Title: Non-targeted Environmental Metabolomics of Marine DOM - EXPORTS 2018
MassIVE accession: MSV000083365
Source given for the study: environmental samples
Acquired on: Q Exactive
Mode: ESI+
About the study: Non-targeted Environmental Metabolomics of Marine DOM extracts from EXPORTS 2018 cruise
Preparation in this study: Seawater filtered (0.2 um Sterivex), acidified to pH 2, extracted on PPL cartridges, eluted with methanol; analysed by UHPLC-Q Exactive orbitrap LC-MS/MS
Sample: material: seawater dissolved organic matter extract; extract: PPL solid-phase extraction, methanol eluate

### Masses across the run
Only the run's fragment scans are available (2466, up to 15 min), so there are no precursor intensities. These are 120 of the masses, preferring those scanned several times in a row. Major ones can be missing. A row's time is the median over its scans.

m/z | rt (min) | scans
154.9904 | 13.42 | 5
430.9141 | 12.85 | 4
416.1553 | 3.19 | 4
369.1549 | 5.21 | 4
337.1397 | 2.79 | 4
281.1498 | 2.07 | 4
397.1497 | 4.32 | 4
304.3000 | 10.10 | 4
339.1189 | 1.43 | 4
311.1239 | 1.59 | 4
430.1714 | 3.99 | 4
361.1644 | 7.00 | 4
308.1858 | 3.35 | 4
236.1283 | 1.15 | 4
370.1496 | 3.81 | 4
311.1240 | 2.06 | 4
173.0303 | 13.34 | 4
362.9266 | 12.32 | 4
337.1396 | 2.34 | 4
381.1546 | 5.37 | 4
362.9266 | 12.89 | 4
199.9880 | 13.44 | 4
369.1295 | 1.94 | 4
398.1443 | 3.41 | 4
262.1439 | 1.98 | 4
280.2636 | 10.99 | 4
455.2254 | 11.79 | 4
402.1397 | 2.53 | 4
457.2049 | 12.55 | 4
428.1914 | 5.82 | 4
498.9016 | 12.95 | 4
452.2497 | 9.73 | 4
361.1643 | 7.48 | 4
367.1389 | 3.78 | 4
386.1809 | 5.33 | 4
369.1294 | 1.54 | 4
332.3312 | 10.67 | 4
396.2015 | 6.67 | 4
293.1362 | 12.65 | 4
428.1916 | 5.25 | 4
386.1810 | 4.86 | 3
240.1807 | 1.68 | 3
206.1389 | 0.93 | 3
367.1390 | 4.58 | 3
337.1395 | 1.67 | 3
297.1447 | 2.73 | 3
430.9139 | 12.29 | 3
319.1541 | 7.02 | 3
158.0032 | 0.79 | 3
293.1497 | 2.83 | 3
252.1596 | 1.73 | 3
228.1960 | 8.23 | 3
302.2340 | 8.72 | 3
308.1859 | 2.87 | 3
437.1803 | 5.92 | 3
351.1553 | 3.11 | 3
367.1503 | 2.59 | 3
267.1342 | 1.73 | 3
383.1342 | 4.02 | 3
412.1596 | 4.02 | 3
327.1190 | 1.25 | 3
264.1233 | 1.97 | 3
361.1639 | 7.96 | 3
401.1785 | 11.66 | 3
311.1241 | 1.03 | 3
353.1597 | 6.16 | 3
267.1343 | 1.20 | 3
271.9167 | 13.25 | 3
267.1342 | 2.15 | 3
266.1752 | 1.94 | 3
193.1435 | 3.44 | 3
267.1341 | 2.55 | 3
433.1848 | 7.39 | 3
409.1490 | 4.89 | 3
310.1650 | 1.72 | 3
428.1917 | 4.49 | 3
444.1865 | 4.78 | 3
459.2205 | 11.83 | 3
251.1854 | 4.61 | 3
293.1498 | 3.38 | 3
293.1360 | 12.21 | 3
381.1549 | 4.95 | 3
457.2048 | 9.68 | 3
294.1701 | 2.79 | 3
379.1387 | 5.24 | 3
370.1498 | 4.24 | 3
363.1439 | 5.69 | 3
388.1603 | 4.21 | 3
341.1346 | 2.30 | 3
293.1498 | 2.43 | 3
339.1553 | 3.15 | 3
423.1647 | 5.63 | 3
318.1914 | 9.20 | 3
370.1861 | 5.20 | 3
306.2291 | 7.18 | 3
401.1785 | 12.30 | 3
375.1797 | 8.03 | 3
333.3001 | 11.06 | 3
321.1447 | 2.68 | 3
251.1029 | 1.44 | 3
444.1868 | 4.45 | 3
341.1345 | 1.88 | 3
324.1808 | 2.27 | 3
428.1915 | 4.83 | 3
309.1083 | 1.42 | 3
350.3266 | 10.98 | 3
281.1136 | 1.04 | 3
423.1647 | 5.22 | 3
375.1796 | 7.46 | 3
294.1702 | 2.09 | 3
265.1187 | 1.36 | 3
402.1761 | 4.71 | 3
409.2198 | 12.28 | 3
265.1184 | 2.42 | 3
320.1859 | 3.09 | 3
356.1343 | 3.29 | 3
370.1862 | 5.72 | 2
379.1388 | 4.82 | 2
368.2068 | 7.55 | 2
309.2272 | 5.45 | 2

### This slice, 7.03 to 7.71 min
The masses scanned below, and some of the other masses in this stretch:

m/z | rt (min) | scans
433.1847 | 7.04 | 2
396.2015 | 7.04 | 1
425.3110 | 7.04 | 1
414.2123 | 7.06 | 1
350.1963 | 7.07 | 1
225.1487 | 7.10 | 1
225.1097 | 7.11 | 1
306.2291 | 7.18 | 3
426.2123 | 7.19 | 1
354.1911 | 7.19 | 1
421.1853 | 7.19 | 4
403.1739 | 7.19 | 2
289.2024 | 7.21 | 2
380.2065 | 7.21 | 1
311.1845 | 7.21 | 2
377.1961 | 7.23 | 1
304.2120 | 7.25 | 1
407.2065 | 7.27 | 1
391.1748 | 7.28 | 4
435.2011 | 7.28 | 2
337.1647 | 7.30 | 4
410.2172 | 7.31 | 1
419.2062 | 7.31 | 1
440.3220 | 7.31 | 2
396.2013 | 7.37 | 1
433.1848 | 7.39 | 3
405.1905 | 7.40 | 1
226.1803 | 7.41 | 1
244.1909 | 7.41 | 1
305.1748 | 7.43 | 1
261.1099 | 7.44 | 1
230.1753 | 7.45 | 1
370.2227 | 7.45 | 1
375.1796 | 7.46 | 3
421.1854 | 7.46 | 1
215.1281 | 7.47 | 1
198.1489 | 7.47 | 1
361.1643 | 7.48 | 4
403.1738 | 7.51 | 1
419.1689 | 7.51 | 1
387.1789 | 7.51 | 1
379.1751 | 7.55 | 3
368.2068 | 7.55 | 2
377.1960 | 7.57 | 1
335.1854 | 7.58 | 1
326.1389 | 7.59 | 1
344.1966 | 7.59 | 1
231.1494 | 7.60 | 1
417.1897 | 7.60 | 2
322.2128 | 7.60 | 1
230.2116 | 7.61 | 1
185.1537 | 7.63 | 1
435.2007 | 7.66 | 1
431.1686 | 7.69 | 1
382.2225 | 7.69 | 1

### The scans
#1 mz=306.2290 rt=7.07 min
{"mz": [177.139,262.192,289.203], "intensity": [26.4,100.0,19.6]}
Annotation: Best ion formula, uncertain: C16H28N5O+. Estimated probability 0.62.
Assigned peaks: 289.203 C16H25N4O+ (NH3 lost) | 262.192 C15H24N3O+ (CH4N2 lost) | 177.139 C11H17N2+

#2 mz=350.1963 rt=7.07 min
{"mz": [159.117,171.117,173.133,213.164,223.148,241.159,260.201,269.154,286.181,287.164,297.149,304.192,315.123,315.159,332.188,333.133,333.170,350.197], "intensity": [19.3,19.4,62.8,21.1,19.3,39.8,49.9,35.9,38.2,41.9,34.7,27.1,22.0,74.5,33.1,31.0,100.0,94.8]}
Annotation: Ion formula C19H28NO5+; adduct and structure open. Estimated probability 0.99.
Assigned peaks: 350.197 C19H28NO5+ precursor | 333.170 C19H25O5+ (NH3 lost) | 315.159 C19H23O4+ (H2O + NH3 lost) | 297.149 C19H21O3+ (2 H2O + NH3 lost) | 287.164 C18H23O3+ (CH5NO2 lost) | 269.154 C18H21O2+ | 260.201 C17H26NO+ (C2H2O4 lost) | 241.159 C17H21O+ | 223.148 C17H19+ | 213.164 C16H21+ | 173.133 C13H17+ | 171.117 C13H15+ | 159.117 C12H15+

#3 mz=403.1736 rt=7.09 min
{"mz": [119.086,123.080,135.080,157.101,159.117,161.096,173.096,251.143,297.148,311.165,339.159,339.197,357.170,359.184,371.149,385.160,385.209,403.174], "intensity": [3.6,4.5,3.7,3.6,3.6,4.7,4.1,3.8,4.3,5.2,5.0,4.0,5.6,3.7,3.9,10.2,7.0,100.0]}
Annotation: Best ion formula, uncertain: C20H28NaO7+. A better scan would help confirm this. Estimated probability 0.82.
Assigned peaks: 403.174 C20H28NaO7+ precursor | 359.184 C19H28NaO5+ (CO2 lost) | 311.165 C20H23O3+ | 297.148 C19H21O3+ | 251.143 C18H19O+ | 173.096 C12H13O+ | 161.096 C11H13O+ | 159.117 C12H15+ | 157.101 C12H13+ | 135.080 C9H11O+ | 123.080 C8H11O+ | 119.086 C9H11+

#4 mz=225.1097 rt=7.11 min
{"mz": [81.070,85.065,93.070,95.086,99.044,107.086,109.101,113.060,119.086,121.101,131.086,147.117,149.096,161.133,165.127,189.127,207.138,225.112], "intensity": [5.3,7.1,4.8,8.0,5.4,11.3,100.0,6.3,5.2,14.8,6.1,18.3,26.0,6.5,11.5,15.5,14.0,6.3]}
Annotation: Best ion formula, uncertain: C10H18NaO4+. Estimated probability 0.75.
Assigned peaks: 225.112 C10H18NaO4+ precursor | 149.096 C10H13O+ | 131.086 C10H11+ | 121.101 C9H13+ | 119.086 C9H11+ | 113.060 C6H9O2+ | 109.101 C8H13+ | 107.086 C8H11+ | 99.044 C5H7O2+ | 95.086 C7H11+ | 93.070 C7H9+ | 85.065 C5H9O+ | 81.070 C6H9+

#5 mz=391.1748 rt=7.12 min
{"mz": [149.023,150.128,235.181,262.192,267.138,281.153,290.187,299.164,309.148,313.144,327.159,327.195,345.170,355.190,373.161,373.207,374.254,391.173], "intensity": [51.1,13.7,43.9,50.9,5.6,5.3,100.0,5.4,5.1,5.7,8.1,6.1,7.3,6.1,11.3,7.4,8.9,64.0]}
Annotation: Ion formula C21H27O7+; adduct and structure open. A better scan would help confirm this.

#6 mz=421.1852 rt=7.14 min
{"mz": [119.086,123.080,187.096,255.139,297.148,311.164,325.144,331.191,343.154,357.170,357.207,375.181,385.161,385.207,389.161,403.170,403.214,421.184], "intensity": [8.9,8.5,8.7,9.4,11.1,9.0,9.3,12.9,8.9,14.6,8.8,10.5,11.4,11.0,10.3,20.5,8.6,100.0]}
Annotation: C22H29O8+; most likely C22H28O8 as [M+H]+. No structure assigned. Estimated probability 0.84.
Assigned peaks: 421.184 C22H29O8+ precursor | 375.181 C21H27O6+ (CH2O2 lost) | 357.170 C21H25O5+ (CH2O2 + H2O lost) | 343.154 C20H23O5+ (C2H6O3 lost) | 331.191 C20H27O4+ (C2H2O4 lost) | 325.144 C20H21O4+ | 311.164 C20H23O3+ | 297.148 C19H21O3+ | 255.139 C17H19O2+ | 187.096 C9H15O4+ | 123.080 C8H11O+ | 119.086 C9H11+
Ranked candidates for C22H28O8 [M+H]+: 10% CC1CC12C(=O)C1=C(C(=O)C2O)C2(C)CCCC(C)(CC(=O)O)C2C(O)C1OC=O | 90% something else

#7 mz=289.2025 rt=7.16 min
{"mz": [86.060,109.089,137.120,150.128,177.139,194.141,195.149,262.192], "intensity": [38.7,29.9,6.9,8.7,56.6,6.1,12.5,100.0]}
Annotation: Losses from the precursor: HCN to 262.192. By mass alone: 150.128 C10H16N+, 86.060 C4H8NO+. Candidate ion formulas, none certain: C16H25N4O+, score 0.44. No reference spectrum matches.

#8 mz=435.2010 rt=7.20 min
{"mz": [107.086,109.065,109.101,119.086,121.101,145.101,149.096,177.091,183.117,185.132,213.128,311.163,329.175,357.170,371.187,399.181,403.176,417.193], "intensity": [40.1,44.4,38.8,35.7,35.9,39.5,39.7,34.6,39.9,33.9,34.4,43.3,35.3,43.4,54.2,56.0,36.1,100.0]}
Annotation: C23H31O8+; most likely C23H30O8 as [M+H]+. No structure assigned. Estimated probability 0.83.
Assigned peaks: 403.176 C22H27O7+ (CH4O lost) | 399.181 C23H27O6+ (2 H2O lost) | 357.170 C21H25O5+ (C2H6O3 lost) | 329.175 C20H25O4+ | 213.128 C15H17O+ | 185.132 C14H17+ | 183.117 C14H15+ | 177.091 C11H13O2+ | 149.096 C10H13O+ | 145.101 C11H13+ | 121.101 C9H13+ | 119.086 C9H11+ | 109.101 C8H13+ | 109.065 C7H9O+ | 107.086 C8H11+

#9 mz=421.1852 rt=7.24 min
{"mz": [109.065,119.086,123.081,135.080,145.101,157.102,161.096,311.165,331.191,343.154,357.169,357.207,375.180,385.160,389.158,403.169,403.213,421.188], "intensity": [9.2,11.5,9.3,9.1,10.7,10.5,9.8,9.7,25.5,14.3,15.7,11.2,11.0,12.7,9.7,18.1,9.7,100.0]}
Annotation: Best ion formula, uncertain: C22H29O8+. Estimated probability 0.57.
Assigned peaks: 421.188 C22H29O8+ precursor | 375.180 C21H27O6+ (CH2O2 lost) | 357.169 C21H25O5+ (CH2O2 + H2O lost) | 343.154 C20H23O5+ (C2H6O3 lost) | 331.191 C20H27O4+ (C2H2O4 lost) | 311.165 C20H23O3+ | 161.096 C11H13O+ | 157.102 C12H13+ | 145.101 C11H13+ | 135.080 C9H11O+ | 123.081 C8H11O+ | 119.086 C9H11+ | 109.065 C7H9O+

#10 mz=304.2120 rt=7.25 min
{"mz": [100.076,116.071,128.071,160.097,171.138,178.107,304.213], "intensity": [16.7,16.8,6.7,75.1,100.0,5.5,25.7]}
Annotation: C15H30NO5+; most likely C15H29NO5 as [M+H]+. No structure assigned. Estimated probability 0.89.
Assigned peaks: 304.213 C15H30NO5+ precursor | 178.107 C7H16NO4+ | 171.138 C10H19O2+ | 160.097 C7H14NO3+ | 128.071 C6H10NO2+ | 116.071 C5H10NO2+ | 100.076 C5H10NO+

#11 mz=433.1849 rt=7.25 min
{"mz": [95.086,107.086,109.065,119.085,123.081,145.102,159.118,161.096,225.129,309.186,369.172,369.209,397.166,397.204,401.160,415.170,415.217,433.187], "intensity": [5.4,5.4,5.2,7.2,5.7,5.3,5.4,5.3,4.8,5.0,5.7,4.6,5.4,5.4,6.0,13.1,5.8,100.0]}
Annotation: Best ion formula, uncertain: C23H29O8+. A better scan would help confirm this. Estimated probability 0.81.
Assigned peaks: 433.187 C23H29O8+ precursor | 401.160 C22H25O7+ (CH4O lost) | 397.166 C23H25O6+ (2 H2O lost) | 161.096 C11H13O+ | 159.118 C12H15+ | 145.102 C11H13+ | 123.081 C8H11O+ | 119.085 C9H11+ | 109.065 C7H9O+ | 107.086 C8H11+ | 95.086 C7H11+

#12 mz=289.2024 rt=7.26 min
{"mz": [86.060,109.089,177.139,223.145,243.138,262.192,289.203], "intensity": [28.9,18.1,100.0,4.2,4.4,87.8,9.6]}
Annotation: Losses from the precursor: HCN to 262.192. By mass alone: 86.060 C4H8NO+. Candidate ion formulas, none certain: C16H25N4O+, score 0.47. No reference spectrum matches.

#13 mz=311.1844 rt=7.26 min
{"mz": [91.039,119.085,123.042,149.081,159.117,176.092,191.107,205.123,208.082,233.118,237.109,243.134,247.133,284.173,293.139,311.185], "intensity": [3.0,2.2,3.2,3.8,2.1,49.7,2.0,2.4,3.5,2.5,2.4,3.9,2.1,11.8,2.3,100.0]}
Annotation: Losses from the precursor: HCN to 284.173. By mass alone: 149.081 C6H13O4+, 91.039 C3H7O3+. Formula: undetermined. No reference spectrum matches.

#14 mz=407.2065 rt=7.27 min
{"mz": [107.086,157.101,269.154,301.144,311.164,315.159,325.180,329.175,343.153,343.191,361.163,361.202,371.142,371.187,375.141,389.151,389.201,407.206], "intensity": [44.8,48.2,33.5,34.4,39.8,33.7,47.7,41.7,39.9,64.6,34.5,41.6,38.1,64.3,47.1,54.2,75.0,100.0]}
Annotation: C22H31O7+; most likely C22H30O7 as [M+H]+. No structure assigned. Estimated probability 0.80.
Assigned peaks: 407.206 C22H31O7+ precursor | 361.202 C21H29O5+ (CH2O2 lost) | 343.191 C21H27O4+ (CH2O2 + H2O lost) | 343.153 C20H23O5+ | 329.175 C20H25O4+ (C2H6O3 lost) | 325.180 C21H25O3+ | 315.159 C19H23O4+ (C3H8O3 lost) | 311.164 C20H23O3+ | 301.144 C18H21O4+ | 269.154 C18H21O2+ | 157.101 C12H13+ | 107.086 C8H11+

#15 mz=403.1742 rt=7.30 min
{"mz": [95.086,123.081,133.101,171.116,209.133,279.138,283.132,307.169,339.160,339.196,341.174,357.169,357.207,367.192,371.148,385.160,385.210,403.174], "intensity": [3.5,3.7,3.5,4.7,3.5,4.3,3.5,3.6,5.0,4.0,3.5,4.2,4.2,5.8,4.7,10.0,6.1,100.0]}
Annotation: Best ion formula, uncertain: C20H28NaO7+. A better scan would help confirm this. Estimated probability 0.70.
Assigned peaks: 403.174 C20H28NaO7+ precursor | 283.132 C18H19O3+ | 279.138 C19H19O2+ | 209.133 C16H17+ | 171.116 C13H15+ | 133.101 C10H13+ | 123.081 C8H11O+ | 95.086 C7H11+

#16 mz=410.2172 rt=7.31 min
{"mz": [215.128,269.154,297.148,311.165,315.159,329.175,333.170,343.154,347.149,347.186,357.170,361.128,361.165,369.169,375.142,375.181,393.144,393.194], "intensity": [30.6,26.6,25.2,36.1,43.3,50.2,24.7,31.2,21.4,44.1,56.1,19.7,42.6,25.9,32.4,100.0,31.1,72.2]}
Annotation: C21H32NO7+; most likely C21H28O7 as [M+NH4]+. No structure assigned. Estimated probability 0.95.
Assigned peaks: 375.181 C21H27O6+ (H2O + NH3 lost) | 361.165 C20H25O6+ | 357.170 C21H25O5+ (2 H2O + NH3 lost) | 347.186 C20H27O5+ (CH5NO2 lost) | 347.149 C19H23O6+ | 343.154 C20H23O5+ | 333.170 C19H25O5+ (C2H7NO2 lost) | 329.175 C20H25O4+ | 315.159 C19H23O4+ | 311.165 C20H23O3+ | 297.148 C19H21O3+ | 269.154 C18H21O2+ | 215.128 C11H19O4+

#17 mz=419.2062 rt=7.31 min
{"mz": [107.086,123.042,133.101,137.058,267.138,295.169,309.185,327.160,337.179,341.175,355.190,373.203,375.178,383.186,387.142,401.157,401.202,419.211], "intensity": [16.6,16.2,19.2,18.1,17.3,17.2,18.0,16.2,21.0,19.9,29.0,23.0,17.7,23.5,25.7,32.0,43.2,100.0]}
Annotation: Ion formula C23H31O7+; adduct and structure open. Estimated probability 0.96.
Assigned peaks: 419.211 C23H31O7+ precursor | 383.186 C23H27O5+ (2 H2O lost) | 355.190 C22H27O4+ (CH2O2 + H2O lost) | 341.175 C21H25O4+ (C2H6O3 lost) | 337.179 C22H25O3+ | 327.160 C20H23O4+ (C3H8O3 lost) | 309.185 C21H25O2+ | 295.169 C20H23O2+ | 267.138 C18H19O2+ | 133.101 C10H13+ | 107.086 C8H11+

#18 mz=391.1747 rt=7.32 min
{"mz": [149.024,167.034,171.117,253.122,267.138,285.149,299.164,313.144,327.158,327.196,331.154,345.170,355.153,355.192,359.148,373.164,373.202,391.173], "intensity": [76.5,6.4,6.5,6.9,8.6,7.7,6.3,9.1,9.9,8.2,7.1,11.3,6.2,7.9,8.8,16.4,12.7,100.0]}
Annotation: C21H27O7+; most likely C21H26O7 as [M+H]+. No structure assigned. Estimated probability 0.79.
Assigned peaks: 391.173 C21H27O7+ precursor | 345.170 C20H25O5+ (CH2O2 lost) | 331.154 C19H23O5+ (C2H4O2 lost) | 313.144 C19H21O4+ (C2H6O3 lost) | 299.164 C19H23O3+ (C2H4O4 lost) | 285.149 C18H21O3+ | 267.138 C18H19O2+ | 253.122 C17H17O2+ | 171.117 C13H15+ | 167.034 C8H7O4+ | 149.024 C8H5O3+

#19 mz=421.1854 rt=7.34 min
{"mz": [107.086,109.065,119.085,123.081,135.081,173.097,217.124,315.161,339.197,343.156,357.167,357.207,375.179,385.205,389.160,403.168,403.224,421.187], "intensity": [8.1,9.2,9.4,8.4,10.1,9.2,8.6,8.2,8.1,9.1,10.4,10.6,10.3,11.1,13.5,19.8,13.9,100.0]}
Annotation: Best ion formula, uncertain: C22H29O8+. Estimated probability 0.81.
Assigned peaks: 421.187 C22H29O8+ precursor | 389.160 C21H25O7+ (CH4O lost) | 173.097 C12H13O+ | 135.081 C9H11O+ | 123.081 C8H11O+ | 119.085 C9H11+ | 109.065 C7H9O+ | 107.086 C8H11+

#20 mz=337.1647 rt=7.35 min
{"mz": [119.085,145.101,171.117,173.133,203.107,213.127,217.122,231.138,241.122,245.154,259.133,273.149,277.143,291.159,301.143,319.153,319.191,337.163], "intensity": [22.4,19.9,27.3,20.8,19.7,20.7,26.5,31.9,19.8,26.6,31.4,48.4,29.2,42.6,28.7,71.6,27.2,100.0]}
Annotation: C18H25O6+; most likely C18H24O6 as [M+H]+. No structure assigned. Estimated probability 0.97.
Assigned peaks: 337.163 C18H25O6+ precursor | 301.143 C18H21O4+ (2 H2O lost) | 291.159 C17H23O4+ (CH2O2 lost) | 277.143 C16H21O4+ (C2H4O2 lost) | 273.149 C17H21O3+ (CH2O2 + H2O lost) | 259.133 C16H19O3+ (C2H6O3 lost) | 245.154 C16H21O2+ (C2H4O4 lost) | 241.122 C16H17O2+ | 231.138 C15H19O2+ | 217.122 C14H17O2+ | 213.127 C15H17O+ | 203.107 C13H15O2+ | 173.133 C13H17+ | 171.117 C13H15+ | 145.101 C11H13+ | 119.085 C9H11+

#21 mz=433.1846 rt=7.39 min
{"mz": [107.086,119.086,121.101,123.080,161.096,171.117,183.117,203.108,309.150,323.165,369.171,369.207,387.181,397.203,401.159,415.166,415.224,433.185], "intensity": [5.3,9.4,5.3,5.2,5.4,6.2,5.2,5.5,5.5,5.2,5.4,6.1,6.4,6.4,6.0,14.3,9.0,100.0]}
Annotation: Best ion formula, uncertain: C23H29O8+. A better scan would help confirm this. Estimated probability 0.71.
Assigned peaks: 433.185 C23H29O8+ precursor | 401.159 C22H25O7+ (CH4O lost) | 387.181 C22H27O6+ (CH2O2 lost) | 369.171 C22H25O5+ (CH2O2 + H2O lost) | 323.165 C21H23O3+ | 203.108 C13H15O2+ | 183.117 C14H15+ | 171.117 C13H15+ | 161.096 C11H13O+ | 123.080 C8H11O+ | 121.101 C9H13+ | 119.086 C9H11+ | 107.086 C8H11+

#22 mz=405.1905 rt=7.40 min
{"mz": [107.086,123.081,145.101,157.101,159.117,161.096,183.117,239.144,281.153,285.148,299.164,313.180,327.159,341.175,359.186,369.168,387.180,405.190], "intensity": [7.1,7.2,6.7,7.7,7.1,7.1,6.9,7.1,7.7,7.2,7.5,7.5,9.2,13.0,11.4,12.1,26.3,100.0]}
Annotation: C22H29O7+; most likely C22H28O7 as [M+H]+. No structure assigned. Estimated probability 0.86.
Assigned peaks: 405.190 C22H29O7+ precursor | 387.180 C22H27O6+ (H2O lost) | 359.186 C21H27O5+ (CH2O2 lost) | 341.175 C21H25O4+ (CH2O2 + H2O lost) | 327.159 C20H23O4+ (C2H6O3 lost) | 313.180 C20H25O3+ (C2H4O4 lost) | 299.164 C19H23O3+ | 285.148 C18H21O3+ | 281.153 C19H21O2+ | 239.144 C17H19O+ | 183.117 C14H15+ | 161.096 C11H13O+ | 159.117 C12H15+ | 157.101 C12H13+ | 145.101 C11H13+ | 123.081 C8H11O+ | 107.086 C8H11+

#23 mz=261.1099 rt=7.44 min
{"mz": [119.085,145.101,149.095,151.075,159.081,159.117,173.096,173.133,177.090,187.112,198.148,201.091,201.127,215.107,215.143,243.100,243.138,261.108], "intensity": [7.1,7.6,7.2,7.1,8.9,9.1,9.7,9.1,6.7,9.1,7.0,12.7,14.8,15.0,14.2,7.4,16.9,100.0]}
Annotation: Losses from the precursor: H2O to 243.100. By mass alone: 159.117 C12H15+. Formula: undetermined. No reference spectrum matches.

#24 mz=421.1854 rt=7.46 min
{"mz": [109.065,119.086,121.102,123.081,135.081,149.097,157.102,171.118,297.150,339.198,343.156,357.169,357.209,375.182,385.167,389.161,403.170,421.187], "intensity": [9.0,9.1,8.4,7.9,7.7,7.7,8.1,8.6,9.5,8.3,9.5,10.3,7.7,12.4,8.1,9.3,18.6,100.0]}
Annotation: C22H29O8+; most likely C22H28O8 as [M+H]+. No structure assigned. Estimated probability 0.83.
Assigned peaks: 421.187 C22H29O8+ precursor | 389.161 C21H25O7+ (CH4O lost) | 357.169 C21H25O5+ (CH2O2 + H2O lost) | 171.118 C13H15+ | 157.102 C12H13+ | 149.097 C10H13O+ | 135.081 C9H11O+ | 123.081 C8H11O+ | 121.102 C9H13+ | 119.086 C9H11+ | 109.065 C7H9O+
Ranked candidates for C22H28O8 [M+H]+: 15% COC1=C(OC)C(=O)C2(C)C(C1)CC1OC(=O)CC3C(CO)=C(OC)C(=O)C2C13C | 85% something else

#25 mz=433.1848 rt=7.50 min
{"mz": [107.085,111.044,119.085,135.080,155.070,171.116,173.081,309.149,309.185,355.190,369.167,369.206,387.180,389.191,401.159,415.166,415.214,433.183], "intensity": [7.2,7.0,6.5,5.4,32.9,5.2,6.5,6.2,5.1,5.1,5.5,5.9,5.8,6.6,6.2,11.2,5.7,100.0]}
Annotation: Losses from the precursor: CH4O to 401.159, CH2O2 to 387.180. By mass alone: 155.070 C8H11O3+, 135.080 C9H11O+, 119.085 C9H11+, 111.044 C6H7O2+, 107.085 C8H11+. Formula: undetermined. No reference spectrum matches.

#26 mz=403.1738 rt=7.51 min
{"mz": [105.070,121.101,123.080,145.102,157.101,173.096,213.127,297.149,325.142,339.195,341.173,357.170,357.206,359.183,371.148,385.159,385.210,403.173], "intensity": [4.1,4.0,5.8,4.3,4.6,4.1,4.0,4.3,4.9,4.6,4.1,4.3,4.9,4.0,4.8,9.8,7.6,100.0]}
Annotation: Best ion formula, uncertain: C20H28NaO7+. A better scan would help confirm this. Estimated probability 0.71.
Assigned peaks: 403.173 C20H28NaO7+ precursor | 359.183 C19H28NaO5+ (CO2 lost) | 341.173 C19H26NaO4+ (CH2O3 lost) | 325.142 C18H22NaO4+ (C2H6O3 lost) | 297.149 C19H21O3+ | 213.127 C15H17O+ | 173.096 C12H13O+ | 157.101 C12H13+ | 145.102 C11H13+ | 123.080 C8H11O+ | 121.101 C9H13+ | 105.070 C8H9+

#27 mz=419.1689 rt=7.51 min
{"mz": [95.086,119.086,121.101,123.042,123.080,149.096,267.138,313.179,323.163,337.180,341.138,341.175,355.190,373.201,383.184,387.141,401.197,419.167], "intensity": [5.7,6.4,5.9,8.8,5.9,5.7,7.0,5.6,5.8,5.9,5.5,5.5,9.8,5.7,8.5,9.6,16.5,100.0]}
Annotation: Best ion formula, uncertain: C20H28NaO8+. This ion alone may not settle the call. Estimated probability 0.67.
Assigned peaks: 419.167 C20H28NaO8+ precursor | 387.141 C19H24NaO7+ (CH4O lost) | 341.138 C20H21O5+ | 323.163 C19H24NaO3+ (CH4O5 lost) | 267.138 C18H19O2+ | 149.096 C10H13O+ | 123.080 C8H11O+ | 123.042 C5H8NaO2+ | 121.101 C9H13+ | 119.086 C9H11+ | 95.086 C7H11+

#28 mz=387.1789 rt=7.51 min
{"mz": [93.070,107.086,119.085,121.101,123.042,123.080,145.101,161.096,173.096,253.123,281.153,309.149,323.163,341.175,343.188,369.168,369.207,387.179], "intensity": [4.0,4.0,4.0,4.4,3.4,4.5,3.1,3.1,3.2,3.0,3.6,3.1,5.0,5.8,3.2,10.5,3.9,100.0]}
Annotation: Best ion formula, uncertain: C20H28NaO6+. A better scan would help confirm this. Estimated probability 0.54.
Assigned peaks: 387.179 C20H28NaO6+ precursor | 369.168 C20H26NaO5+ (H2O lost) | 343.188 C19H28NaO4+ (CO2 lost) | 309.149 C20H21O3+ | 281.153 C19H21O2+ | 253.123 C17H17O2+ | 173.096 C12H13O+ | 161.096 C11H13O+ | 145.101 C11H13+ | 123.080 C8H11O+ | 123.042 C5H8NaO2+ | 121.101 C9H13+ | 119.085 C9H11+ | 107.086 C8H11+ | 93.070 C7H9+

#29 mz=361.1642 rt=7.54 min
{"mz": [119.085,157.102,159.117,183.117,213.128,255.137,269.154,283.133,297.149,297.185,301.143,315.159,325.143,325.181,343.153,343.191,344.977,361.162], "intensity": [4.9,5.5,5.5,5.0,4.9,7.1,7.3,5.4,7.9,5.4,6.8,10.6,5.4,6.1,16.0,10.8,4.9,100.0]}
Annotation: Losses from the precursor: H2O to 343.153, CH2O2 to 315.159, C2H4O2 to 301.143, CH2O2 + H2O to 297.149. By mass alone: 159.117 C12H15+, 119.085 C9H11+. Formula: undetermined. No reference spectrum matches.

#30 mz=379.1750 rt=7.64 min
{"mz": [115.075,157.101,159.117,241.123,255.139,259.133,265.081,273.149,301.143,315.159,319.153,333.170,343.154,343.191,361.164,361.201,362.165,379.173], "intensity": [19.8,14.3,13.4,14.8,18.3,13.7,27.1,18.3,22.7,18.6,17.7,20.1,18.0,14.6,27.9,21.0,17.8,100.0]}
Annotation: C20H27O7+; most likely C20H26O7 as [M+H]+. No structure assigned. Estimated probability 0.83.
Assigned peaks: 379.173 C20H27O7+ precursor | 361.164 C20H25O6+ (H2O lost) | 343.154 C20H23O5+ (2 H2O lost) | 333.170 C19H25O5+ (CH2O2 lost) | 319.153 C18H23O5+ (C2H4O2 lost) | 315.159 C19H23O4+ (CH2O2 + H2O lost) | 301.143 C18H21O4+ (C2H6O3 lost) | 273.149 C17H21O3+ | 259.133 C16H19O3+ | 255.139 C17H19O2+ | 241.123 C16H17O2+ | 159.117 C12H15+ | 157.101 C12H13+ | 115.075 C6H11O2+

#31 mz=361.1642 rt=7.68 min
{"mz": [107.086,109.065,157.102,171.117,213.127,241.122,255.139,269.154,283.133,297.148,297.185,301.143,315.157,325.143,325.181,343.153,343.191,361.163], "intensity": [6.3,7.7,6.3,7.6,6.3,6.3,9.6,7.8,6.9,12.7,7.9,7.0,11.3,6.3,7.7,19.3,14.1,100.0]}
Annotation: Losses from the precursor: H2O to 343.153, 2 H2O to 325.143, C2H4O2 to 301.143, CH2O2 + H2O to 297.148. By mass alone: 171.117 C13H15+, 157.102 C12H13+, 109.065 C7H9O+, 107.086 C8H11+. Formula: undetermined. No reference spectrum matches.

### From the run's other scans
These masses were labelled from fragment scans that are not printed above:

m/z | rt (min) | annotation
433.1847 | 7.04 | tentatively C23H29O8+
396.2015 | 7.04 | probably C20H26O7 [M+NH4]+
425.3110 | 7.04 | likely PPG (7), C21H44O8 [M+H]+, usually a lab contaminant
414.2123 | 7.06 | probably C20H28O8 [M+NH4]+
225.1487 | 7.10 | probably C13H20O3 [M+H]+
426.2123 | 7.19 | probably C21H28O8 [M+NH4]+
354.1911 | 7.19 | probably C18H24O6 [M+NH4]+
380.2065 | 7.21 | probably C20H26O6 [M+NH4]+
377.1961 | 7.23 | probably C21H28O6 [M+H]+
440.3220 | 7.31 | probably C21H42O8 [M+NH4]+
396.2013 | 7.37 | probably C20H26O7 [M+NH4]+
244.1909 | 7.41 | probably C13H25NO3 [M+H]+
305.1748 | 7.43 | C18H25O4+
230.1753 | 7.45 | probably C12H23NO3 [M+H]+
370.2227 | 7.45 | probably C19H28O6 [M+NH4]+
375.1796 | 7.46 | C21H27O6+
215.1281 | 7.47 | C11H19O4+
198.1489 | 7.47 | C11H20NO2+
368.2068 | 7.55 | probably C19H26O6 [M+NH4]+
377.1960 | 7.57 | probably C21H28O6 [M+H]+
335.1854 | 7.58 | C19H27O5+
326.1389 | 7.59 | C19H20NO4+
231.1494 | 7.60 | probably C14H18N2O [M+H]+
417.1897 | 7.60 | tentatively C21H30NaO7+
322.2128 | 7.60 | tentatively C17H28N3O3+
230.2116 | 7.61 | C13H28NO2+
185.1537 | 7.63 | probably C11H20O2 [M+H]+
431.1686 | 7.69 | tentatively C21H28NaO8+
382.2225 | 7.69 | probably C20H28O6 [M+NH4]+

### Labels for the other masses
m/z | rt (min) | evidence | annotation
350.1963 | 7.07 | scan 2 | C19H28NO5+
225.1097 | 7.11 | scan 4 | tentatively C10H18NaO4+
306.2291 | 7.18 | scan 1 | tentatively C16H28N5O+
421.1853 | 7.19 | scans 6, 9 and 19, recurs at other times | probably C22H28O8 [M+H]+ (perhaps background, or a peak's tail)
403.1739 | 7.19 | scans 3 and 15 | tentatively C20H28NaO7+
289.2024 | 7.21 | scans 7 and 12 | no label
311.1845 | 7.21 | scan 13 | no label
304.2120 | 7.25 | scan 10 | probably C15H29NO5 [M+H]+
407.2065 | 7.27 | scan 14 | probably C22H30O7 [M+H]+
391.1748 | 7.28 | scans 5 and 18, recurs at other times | probably C21H26O7 [M+H]+ (perhaps background, or a peak's tail)
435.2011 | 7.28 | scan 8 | probably C23H30O8 [M+H]+
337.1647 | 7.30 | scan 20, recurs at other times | probably C18H24O6 [M+H]+ (perhaps background, or a peak's tail)
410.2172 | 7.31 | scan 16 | probably C21H28O7 [M+NH4]+
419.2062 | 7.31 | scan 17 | C23H31O7+
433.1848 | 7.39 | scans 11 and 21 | tentatively C23H29O8+
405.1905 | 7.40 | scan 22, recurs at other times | probably C22H28O7 [M+H]+ (perhaps background, or a peak's tail)
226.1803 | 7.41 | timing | probably [M+H-H2O]+ of the molecule that gives 244.1909 (C13H25NO3)
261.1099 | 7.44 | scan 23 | no label
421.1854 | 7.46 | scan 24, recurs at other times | probably C22H28O8 [M+H]+ (perhaps background, or a peak's tail)
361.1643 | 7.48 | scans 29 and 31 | no label
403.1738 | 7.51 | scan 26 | tentatively C20H28NaO7+
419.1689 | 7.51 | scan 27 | tentatively C20H28NaO8+
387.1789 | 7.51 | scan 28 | tentatively C20H28NaO6+
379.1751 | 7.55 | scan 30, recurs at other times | probably C20H26O7 [M+H]+ (perhaps background, or a peak's tail)
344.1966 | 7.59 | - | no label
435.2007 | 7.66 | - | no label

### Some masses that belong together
- At 7.41 min, 2 masses probably come from one molecule, C13H25NO3: 244.1909 [M+H]+ and 226.1803 [M+H-H2O]+.